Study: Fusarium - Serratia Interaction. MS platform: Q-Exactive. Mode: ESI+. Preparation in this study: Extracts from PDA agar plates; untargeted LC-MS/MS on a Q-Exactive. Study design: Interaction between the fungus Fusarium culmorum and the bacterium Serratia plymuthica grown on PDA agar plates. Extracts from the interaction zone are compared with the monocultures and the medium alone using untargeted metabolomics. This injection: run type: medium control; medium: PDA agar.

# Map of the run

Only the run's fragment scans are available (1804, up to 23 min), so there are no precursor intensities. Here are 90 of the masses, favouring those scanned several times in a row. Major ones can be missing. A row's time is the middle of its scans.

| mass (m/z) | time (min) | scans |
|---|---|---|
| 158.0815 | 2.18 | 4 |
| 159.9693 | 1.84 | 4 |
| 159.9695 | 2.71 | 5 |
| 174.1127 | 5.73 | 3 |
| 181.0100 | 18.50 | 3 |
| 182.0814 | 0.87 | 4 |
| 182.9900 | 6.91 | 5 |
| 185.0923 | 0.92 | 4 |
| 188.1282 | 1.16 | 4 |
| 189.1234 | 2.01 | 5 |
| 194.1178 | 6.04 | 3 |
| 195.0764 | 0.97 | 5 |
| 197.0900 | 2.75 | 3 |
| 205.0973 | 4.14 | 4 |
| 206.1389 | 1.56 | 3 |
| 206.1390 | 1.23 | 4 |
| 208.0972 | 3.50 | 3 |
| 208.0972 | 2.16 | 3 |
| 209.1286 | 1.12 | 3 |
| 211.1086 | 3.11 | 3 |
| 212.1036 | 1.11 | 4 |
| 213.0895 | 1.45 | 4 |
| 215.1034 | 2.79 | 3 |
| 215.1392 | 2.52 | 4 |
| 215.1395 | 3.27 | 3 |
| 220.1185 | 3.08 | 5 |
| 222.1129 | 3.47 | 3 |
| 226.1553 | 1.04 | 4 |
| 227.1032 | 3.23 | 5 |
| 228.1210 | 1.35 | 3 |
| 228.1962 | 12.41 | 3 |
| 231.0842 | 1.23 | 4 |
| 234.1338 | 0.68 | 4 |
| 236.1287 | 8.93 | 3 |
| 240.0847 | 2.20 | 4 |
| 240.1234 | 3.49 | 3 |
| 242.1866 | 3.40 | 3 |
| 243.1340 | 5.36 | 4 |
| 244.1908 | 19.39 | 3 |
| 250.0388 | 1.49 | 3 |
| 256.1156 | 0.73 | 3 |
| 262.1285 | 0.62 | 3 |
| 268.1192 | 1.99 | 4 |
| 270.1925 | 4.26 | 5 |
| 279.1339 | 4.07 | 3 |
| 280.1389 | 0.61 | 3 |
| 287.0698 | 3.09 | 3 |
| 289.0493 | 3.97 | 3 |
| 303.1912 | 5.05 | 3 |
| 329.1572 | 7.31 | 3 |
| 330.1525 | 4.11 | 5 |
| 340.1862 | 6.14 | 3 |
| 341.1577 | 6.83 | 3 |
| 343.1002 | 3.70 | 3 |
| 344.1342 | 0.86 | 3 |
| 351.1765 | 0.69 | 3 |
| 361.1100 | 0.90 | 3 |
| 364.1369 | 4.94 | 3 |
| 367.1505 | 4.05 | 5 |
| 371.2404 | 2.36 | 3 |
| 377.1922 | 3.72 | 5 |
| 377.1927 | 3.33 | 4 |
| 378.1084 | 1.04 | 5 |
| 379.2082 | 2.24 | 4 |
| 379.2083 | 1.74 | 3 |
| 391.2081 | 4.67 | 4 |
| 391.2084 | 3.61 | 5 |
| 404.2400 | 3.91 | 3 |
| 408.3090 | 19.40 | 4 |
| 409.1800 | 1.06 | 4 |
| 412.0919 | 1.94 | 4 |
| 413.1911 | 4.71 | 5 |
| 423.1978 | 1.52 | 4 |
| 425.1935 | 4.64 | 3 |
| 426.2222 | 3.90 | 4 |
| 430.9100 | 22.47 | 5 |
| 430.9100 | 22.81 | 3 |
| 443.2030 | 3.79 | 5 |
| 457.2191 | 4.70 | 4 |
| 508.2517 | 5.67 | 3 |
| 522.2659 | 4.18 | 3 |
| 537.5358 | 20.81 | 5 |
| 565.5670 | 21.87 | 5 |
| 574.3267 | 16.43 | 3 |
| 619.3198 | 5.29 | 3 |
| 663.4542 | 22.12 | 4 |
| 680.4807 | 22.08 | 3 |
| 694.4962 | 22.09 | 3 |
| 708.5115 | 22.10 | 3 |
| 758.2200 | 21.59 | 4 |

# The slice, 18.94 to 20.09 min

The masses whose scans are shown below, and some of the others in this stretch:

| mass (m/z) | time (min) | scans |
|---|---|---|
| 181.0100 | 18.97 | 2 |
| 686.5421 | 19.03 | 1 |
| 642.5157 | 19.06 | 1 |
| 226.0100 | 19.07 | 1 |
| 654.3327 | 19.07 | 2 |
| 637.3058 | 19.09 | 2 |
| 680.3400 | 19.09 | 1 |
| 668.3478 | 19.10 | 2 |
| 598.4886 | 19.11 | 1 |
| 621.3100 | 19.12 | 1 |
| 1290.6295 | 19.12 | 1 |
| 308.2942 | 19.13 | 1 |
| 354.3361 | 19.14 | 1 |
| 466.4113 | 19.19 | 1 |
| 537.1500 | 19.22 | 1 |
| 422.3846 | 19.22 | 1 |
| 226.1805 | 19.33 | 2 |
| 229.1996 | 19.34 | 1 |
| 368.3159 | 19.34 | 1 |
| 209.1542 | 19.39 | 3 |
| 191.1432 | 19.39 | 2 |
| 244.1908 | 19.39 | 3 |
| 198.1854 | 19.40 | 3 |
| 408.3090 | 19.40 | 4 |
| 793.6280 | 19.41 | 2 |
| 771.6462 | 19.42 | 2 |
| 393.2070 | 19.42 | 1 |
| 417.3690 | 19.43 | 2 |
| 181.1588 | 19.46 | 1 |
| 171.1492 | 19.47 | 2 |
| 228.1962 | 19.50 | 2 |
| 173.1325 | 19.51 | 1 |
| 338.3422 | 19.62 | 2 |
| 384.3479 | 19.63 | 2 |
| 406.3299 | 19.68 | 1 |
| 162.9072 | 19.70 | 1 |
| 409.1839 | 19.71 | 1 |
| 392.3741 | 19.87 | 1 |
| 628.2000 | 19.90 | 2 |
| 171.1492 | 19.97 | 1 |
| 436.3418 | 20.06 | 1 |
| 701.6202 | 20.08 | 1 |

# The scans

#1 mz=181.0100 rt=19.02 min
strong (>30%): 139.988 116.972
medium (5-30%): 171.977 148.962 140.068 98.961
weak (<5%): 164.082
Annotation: Reads as inorganic or metal-containing ion. Estimated probability 0.80.

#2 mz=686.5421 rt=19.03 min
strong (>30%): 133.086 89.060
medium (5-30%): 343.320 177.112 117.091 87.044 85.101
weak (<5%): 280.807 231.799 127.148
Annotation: [M+NH4]+ of C35H72O11; a weak lead is CCCCCCCCCCCCCCCOCCOCCOCCOCCOCCOCCOCCOCCOCCOCCO or something close to it. Estimated probability 0.57. Likely class: Organooxygen compounds. A better scan would help confirm this.
Peaks: 343.320 C21H43O3+; 177.112 C8H17O4+; 133.086 C6H13O3+; 117.091 C6H13O2+; 89.060 C4H9O2+; 87.044 C4H7O2+; 85.101 C6H13+

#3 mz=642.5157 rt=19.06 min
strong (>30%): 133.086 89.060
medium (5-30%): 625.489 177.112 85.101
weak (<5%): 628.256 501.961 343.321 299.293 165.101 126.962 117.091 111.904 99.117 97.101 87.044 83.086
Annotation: [M+NH4]+ of C33H68O10; a weak lead is CCCCCCCCCCCCCCCOCCOCCOCCOCCOCCOCCOCCOCCOCCO or something close to it. Estimated probability 0.50. Likely class: Organooxygen compounds.
Peaks: 625.489 C33H69O10+ (NH3 lost); 177.112 C8H17O4+; 133.086 C6H13O3+; 117.091 C6H13O2+; 97.101 C7H13+; 89.060 C4H9O2+; 85.101 C6H13+

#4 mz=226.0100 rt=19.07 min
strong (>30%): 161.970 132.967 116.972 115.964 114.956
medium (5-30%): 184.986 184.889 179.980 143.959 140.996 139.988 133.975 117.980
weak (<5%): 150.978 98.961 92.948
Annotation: Reads as inorganic or metal-containing ion. Estimated probability 0.80.

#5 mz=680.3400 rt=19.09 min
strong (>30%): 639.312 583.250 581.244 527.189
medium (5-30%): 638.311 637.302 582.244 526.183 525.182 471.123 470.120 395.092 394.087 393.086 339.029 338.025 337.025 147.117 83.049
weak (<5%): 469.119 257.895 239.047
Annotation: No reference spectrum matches. Formula: undetermined. Low-mass fragments fit 147.117 C11H15+, 83.049 C5H7O+.

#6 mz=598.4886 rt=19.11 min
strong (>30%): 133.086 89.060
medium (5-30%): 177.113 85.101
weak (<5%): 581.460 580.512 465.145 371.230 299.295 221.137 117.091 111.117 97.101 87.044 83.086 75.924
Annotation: [M+NH4]+ of C31H64O9; a weak lead is CCCCCCCCCCCCCCCOCCOCCOCCOCCOCCOCCOCCOCCO or something close to it. Estimated probability 0.68. Likely class: Organooxygen compounds.
Peaks: 117.091 C6H13O2+; 85.101 C6H13+; 83.086 C6H11+

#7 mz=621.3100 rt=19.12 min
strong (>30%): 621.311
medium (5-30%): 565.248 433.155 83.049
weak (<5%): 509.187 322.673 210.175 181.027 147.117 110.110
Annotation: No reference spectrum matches. Formula: undetermined. Precursor loses C4H8 to 565.248. Low-mass fragments fit 147.117 C11H15+, 83.049 C5H7O+.

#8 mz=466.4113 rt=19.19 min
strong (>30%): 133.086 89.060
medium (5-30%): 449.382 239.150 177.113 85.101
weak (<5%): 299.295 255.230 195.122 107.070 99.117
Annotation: [M+NH4]+ of C25H52O6; a weak lead is CCCCCCCCCCCCCCCOCCOCCOCCOCCOCCO or something close to it. Estimated probability 0.53. Likely class: Organooxygen compounds.
Peaks: 449.382 C25H53O6+ (NH3 lost); 239.150 C10H23O6+; 85.101 C6H13+

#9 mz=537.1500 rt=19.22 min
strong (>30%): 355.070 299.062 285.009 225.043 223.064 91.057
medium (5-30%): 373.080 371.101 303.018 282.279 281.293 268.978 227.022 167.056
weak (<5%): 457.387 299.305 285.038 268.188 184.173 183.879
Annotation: Reads as siloxane background ion. Estimated probability 0.95.

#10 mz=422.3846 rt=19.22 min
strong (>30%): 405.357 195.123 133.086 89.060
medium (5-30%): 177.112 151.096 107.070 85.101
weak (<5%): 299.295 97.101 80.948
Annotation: [M+NH4]+ of C23H48O5; a weak lead is 2-[2-[2-(2-pentadecoxyethoxy)ethoxy]ethoxy]ethanol, CCCCCCCCCCCCCCCOCCOCCOCCOCCO or something close to it. Estimated probability 0.52. Likely class: Organooxygen compounds.
Peaks: 405.357 C23H49O5+ (NH3 lost); 195.123 C8H19O5+; 151.096 C6H15O4+; 107.070 C4H11O3+; 85.101 C6H13+

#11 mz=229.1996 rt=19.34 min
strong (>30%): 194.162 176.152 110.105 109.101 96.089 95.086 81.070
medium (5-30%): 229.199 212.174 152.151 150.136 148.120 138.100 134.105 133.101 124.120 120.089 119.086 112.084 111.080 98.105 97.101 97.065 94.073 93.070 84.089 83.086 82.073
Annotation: Composition C13H26NO2+; not identified further. The selected precursor is its M+1 isotope peak.

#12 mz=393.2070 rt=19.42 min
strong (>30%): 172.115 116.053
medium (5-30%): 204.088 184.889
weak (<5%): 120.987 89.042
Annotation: Likely formula C18H36N2OS3 ([M+H]+, ion C18H37N2OS3+). Estimated probability 0.76.
Peaks: 204.088 C9H18NS2+; 172.115 C9H18NS+; 116.053 C5H10NS+
Ranked candidates for C18H36N2OS3 [M+H]+: CCCCN(CCCC)C(=O)SSC(=S)N(CCCC)CCCC (in silico) (0.10); CCCCN(CCCC)C(=S)S(=O)C(=S)N(CCCC)CCCC (in silico) (0.05); something else (0.85)

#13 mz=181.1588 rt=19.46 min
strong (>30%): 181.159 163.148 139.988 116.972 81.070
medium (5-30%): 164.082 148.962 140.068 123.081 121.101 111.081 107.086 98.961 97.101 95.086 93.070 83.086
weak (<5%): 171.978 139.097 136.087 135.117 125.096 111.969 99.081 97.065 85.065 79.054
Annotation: Composition C12H21O+; not identified further. Estimated probability 0.96.
Peaks: 181.159 precursor; 163.148 C12H19+ (H2O lost); 123.081 C8H11O+ (C4H10 lost); 121.101 C9H13+ (C3H8O lost); 111.081 C7H11O+ (C5H10 lost); 107.086 C8H11+ (C4H10O lost); 97.101 C7H13+ (C5H8O lost); 95.086 C7H11+ (C5H10O lost); 93.070 C7H9+ (C5H12O lost); 83.086 C6H11+ (C6H10O lost); 81.070 C6H9+

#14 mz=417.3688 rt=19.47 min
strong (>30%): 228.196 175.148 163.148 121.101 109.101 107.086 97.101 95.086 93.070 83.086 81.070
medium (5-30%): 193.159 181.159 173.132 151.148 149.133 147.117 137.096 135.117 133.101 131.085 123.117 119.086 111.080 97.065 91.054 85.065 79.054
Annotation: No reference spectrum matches. Tentative formulas, best first: C23H49N2O4+ 0.66. If C23H49N2O4+: assigned product ions: 228.196 C13H26NO2+, 193.159 C13H21O+, 181.159 C12H21O+, 175.148 C13H19+, 173.132 C13H17+, 163.148 C12H19+, 151.148 C11H19+, 149.133 C11H17+, 147.117 C11H15+, 137.096 C9H13O+, 135.117 C10H15+, 133.101 C10H13+, 131.085 C10H11+, 123.117 C9H15+, 121.101 C9H13+, 119.086 C9H11+, 111.080 C7H11O+, 109.101 C8H13+, 107.086 C8H11+, 97.101 C7H13+, 97.065 C6H9O+, 95.086 C7H11+, 93.070 C7H9+, 91.054 C7H7+, 85.065 C5H9O+, 83.086 C6H11+, 81.070 C6H9+, 79.054 C6H7+.

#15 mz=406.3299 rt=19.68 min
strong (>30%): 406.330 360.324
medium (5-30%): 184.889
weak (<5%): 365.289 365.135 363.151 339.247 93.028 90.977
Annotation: Best ion formula, uncertain: C23H45NNaO3+. A better scan would help confirm this. Estimated probability 0.84.
Peaks: 406.330 precursor; 360.324 C22H43NNaO+ (CH2O2 lost)
Ranked candidates for C23H45NO3 [M+Na]+: Serinolamide A, CCCCCCCCCCCCCC=CCCC(=O)N(C)C(CO)COC (0.20); 11-(dodecanoylamino)undecanoic acid, CCCCCCCCCCCC(=O)NCCCCCCCCCCC(=O)O (0.03); something else (0.77)

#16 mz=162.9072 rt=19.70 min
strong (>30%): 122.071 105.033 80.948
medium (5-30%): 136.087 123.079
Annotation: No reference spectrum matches. Formula: undetermined.

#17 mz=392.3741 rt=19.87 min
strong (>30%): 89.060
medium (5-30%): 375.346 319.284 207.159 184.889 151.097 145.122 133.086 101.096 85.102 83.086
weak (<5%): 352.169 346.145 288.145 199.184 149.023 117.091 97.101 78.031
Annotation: [M+NH4]+ of C22H46O4; a weak lead is 2-[2-(2-hexadecoxyethoxy)ethoxy]ethanol, CCCCCCCCCCCCCCCCOCCOCCOCCO or something close to it. Estimated probability 0.68. Likely class: Organooxygen compounds.
Peaks: 375.346 C22H47O4+ (NH3 lost); 319.284 C18H39O4+ (C4H11N lost); 207.159 C10H23O4+; 151.097 C6H15O4+; 145.122 C8H17O2+; 101.096 C6H13O+; 97.101 C7H13+; 85.102 C6H13+; 83.086 C6H11+

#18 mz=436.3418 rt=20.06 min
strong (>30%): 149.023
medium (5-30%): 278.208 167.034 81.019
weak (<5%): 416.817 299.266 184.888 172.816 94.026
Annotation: Best ion formula, uncertain: C26H46NO4+. Estimated probability 0.70. Likely class: Benzene and substituted derivatives.
Peaks: 167.034 C8H7O4+; 149.023 C8H5O3+
Ranked candidates for C26H42O4 [M+NH4]+: Dinonyl phthalate, CCCCCCCCCOC(=O)c1ccccc1C(=O)OCCCCCCCCC (0.20); 2-octadecoxycarbonylbenzoic acid, CCCCCCCCCCCCCCCCCCOC(=O)c1ccccc1C(=O)O (0.06); Octyl decyl phthalate, CCCCCCCCCCOC(=O)c1ccccc1C(=O)OCCCCCCCC (0.05); bis(2-ethylheptyl) benzene-1,2-dicarboxylate, CCCCCC(CC)COC(=O)c1ccccc1C(=O)OCC(CC)CCCCC (0.03); 2-(16-methylheptadecan-7-yloxycarbonyl)benzoic acid, CCCCCCC(CCCCCCCCC(C)C)OC(=O)c1ccccc1C(=O)O (0.03); something else (0.63)

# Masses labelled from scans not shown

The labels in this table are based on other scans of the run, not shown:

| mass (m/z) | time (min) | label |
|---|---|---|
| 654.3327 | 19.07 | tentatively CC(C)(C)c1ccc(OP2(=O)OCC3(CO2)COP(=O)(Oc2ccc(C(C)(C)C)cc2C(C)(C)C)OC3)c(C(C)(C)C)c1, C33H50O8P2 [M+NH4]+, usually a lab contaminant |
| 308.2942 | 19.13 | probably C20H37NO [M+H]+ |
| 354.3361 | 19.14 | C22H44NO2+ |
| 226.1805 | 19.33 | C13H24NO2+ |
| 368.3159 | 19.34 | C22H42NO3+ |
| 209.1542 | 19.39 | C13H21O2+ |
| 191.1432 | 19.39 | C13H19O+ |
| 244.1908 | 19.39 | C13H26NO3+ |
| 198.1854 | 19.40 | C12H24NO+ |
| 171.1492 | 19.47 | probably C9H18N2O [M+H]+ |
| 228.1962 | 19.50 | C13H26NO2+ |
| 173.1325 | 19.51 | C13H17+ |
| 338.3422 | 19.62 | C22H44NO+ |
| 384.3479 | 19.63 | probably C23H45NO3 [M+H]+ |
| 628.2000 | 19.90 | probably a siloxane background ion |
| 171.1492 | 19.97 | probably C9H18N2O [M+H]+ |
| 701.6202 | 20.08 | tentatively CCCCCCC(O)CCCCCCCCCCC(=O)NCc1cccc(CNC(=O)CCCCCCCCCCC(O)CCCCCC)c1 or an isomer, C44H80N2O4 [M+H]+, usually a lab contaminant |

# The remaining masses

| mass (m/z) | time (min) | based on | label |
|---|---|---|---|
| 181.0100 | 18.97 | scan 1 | probably an inorganic or metal-containing ion |
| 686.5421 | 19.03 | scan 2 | tentatively CCCCCCCCCCCCCCCOCCOCCOCCOCCOCCOCCOCCOCCOCCOCCO or an isomer, C35H72O11 [M+NH4]+, usually a lab contaminant |
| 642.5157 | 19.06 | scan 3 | tentatively CCCCCCCCCCCCCCCOCCOCCOCCOCCOCCOCCOCCOCCOCCO or an isomer, C33H68O10 [M+NH4]+, usually a lab contaminant |
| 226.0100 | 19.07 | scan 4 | probably an inorganic or metal-containing ion |
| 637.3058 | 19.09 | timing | probably [M+H]+ of the molecule that gives 654.3327 (C33H50O8P2), usually a lab contaminant |
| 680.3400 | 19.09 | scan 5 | unlabelled |
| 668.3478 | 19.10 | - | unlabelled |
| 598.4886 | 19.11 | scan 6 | tentatively CCCCCCCCCCCCCCCOCCOCCOCCOCCOCCOCCOCCOCCO or an isomer, C31H64O9 [M+NH4]+, usually a lab contaminant |
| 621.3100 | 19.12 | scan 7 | unlabelled |
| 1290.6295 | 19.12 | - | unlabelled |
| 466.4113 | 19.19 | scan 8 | tentatively CCCCCCCCCCCCCCCOCCOCCOCCOCCOCCO or an isomer, C25H52O6 [M+NH4]+, usually a lab contaminant |
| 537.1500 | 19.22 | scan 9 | probably a siloxane background ion |
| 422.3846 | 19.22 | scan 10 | tentatively 2-[2-[2-(2-pentadecoxyethoxy)ethoxy]ethoxy]ethanol or an isomer, C23H48O5 [M+NH4]+, usually a lab contaminant |
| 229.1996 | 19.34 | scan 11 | perhaps an isotope peak of C13H26NO2+ |
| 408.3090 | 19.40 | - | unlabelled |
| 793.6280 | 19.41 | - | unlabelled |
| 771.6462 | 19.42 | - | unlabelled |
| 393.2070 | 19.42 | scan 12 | probably C18H36N2OS3 [M+H]+ |
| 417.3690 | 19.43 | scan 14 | unlabelled |
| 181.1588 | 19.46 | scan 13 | C12H21O+ |
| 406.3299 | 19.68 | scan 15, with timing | probably [M+Na]+ of the molecule that gives 384.3479 (C23H45NO3) |
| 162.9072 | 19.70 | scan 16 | unlabelled |
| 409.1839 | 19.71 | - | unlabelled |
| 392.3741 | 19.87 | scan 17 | tentatively 2-[2-(2-hexadecoxyethoxy)ethoxy]ethanol or an isomer, C22H46O4 [M+NH4]+, usually a lab contaminant |
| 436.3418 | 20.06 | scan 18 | tentatively C26H46NO4+ |

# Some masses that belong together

- At 19.07 min, 2 masses probably come from one molecule, tentatively CC(C)(C)c1ccc(OP2(=O)OCC3(CO2)COP(=O)(Oc2ccc(C(C)(C)C)cc2C(C)(C)C)OC3)c(C(C)(C)C)c1 (C33H50O8P2), usually a lab contaminant: 654.3327 [M+NH4]+ and 637.3058 [M+H]+.
- At 19.63 min, 2 masses probably come from one molecule, C23H45NO3: 384.3479 [M+H]+ and 406.3299 [M+Na]+.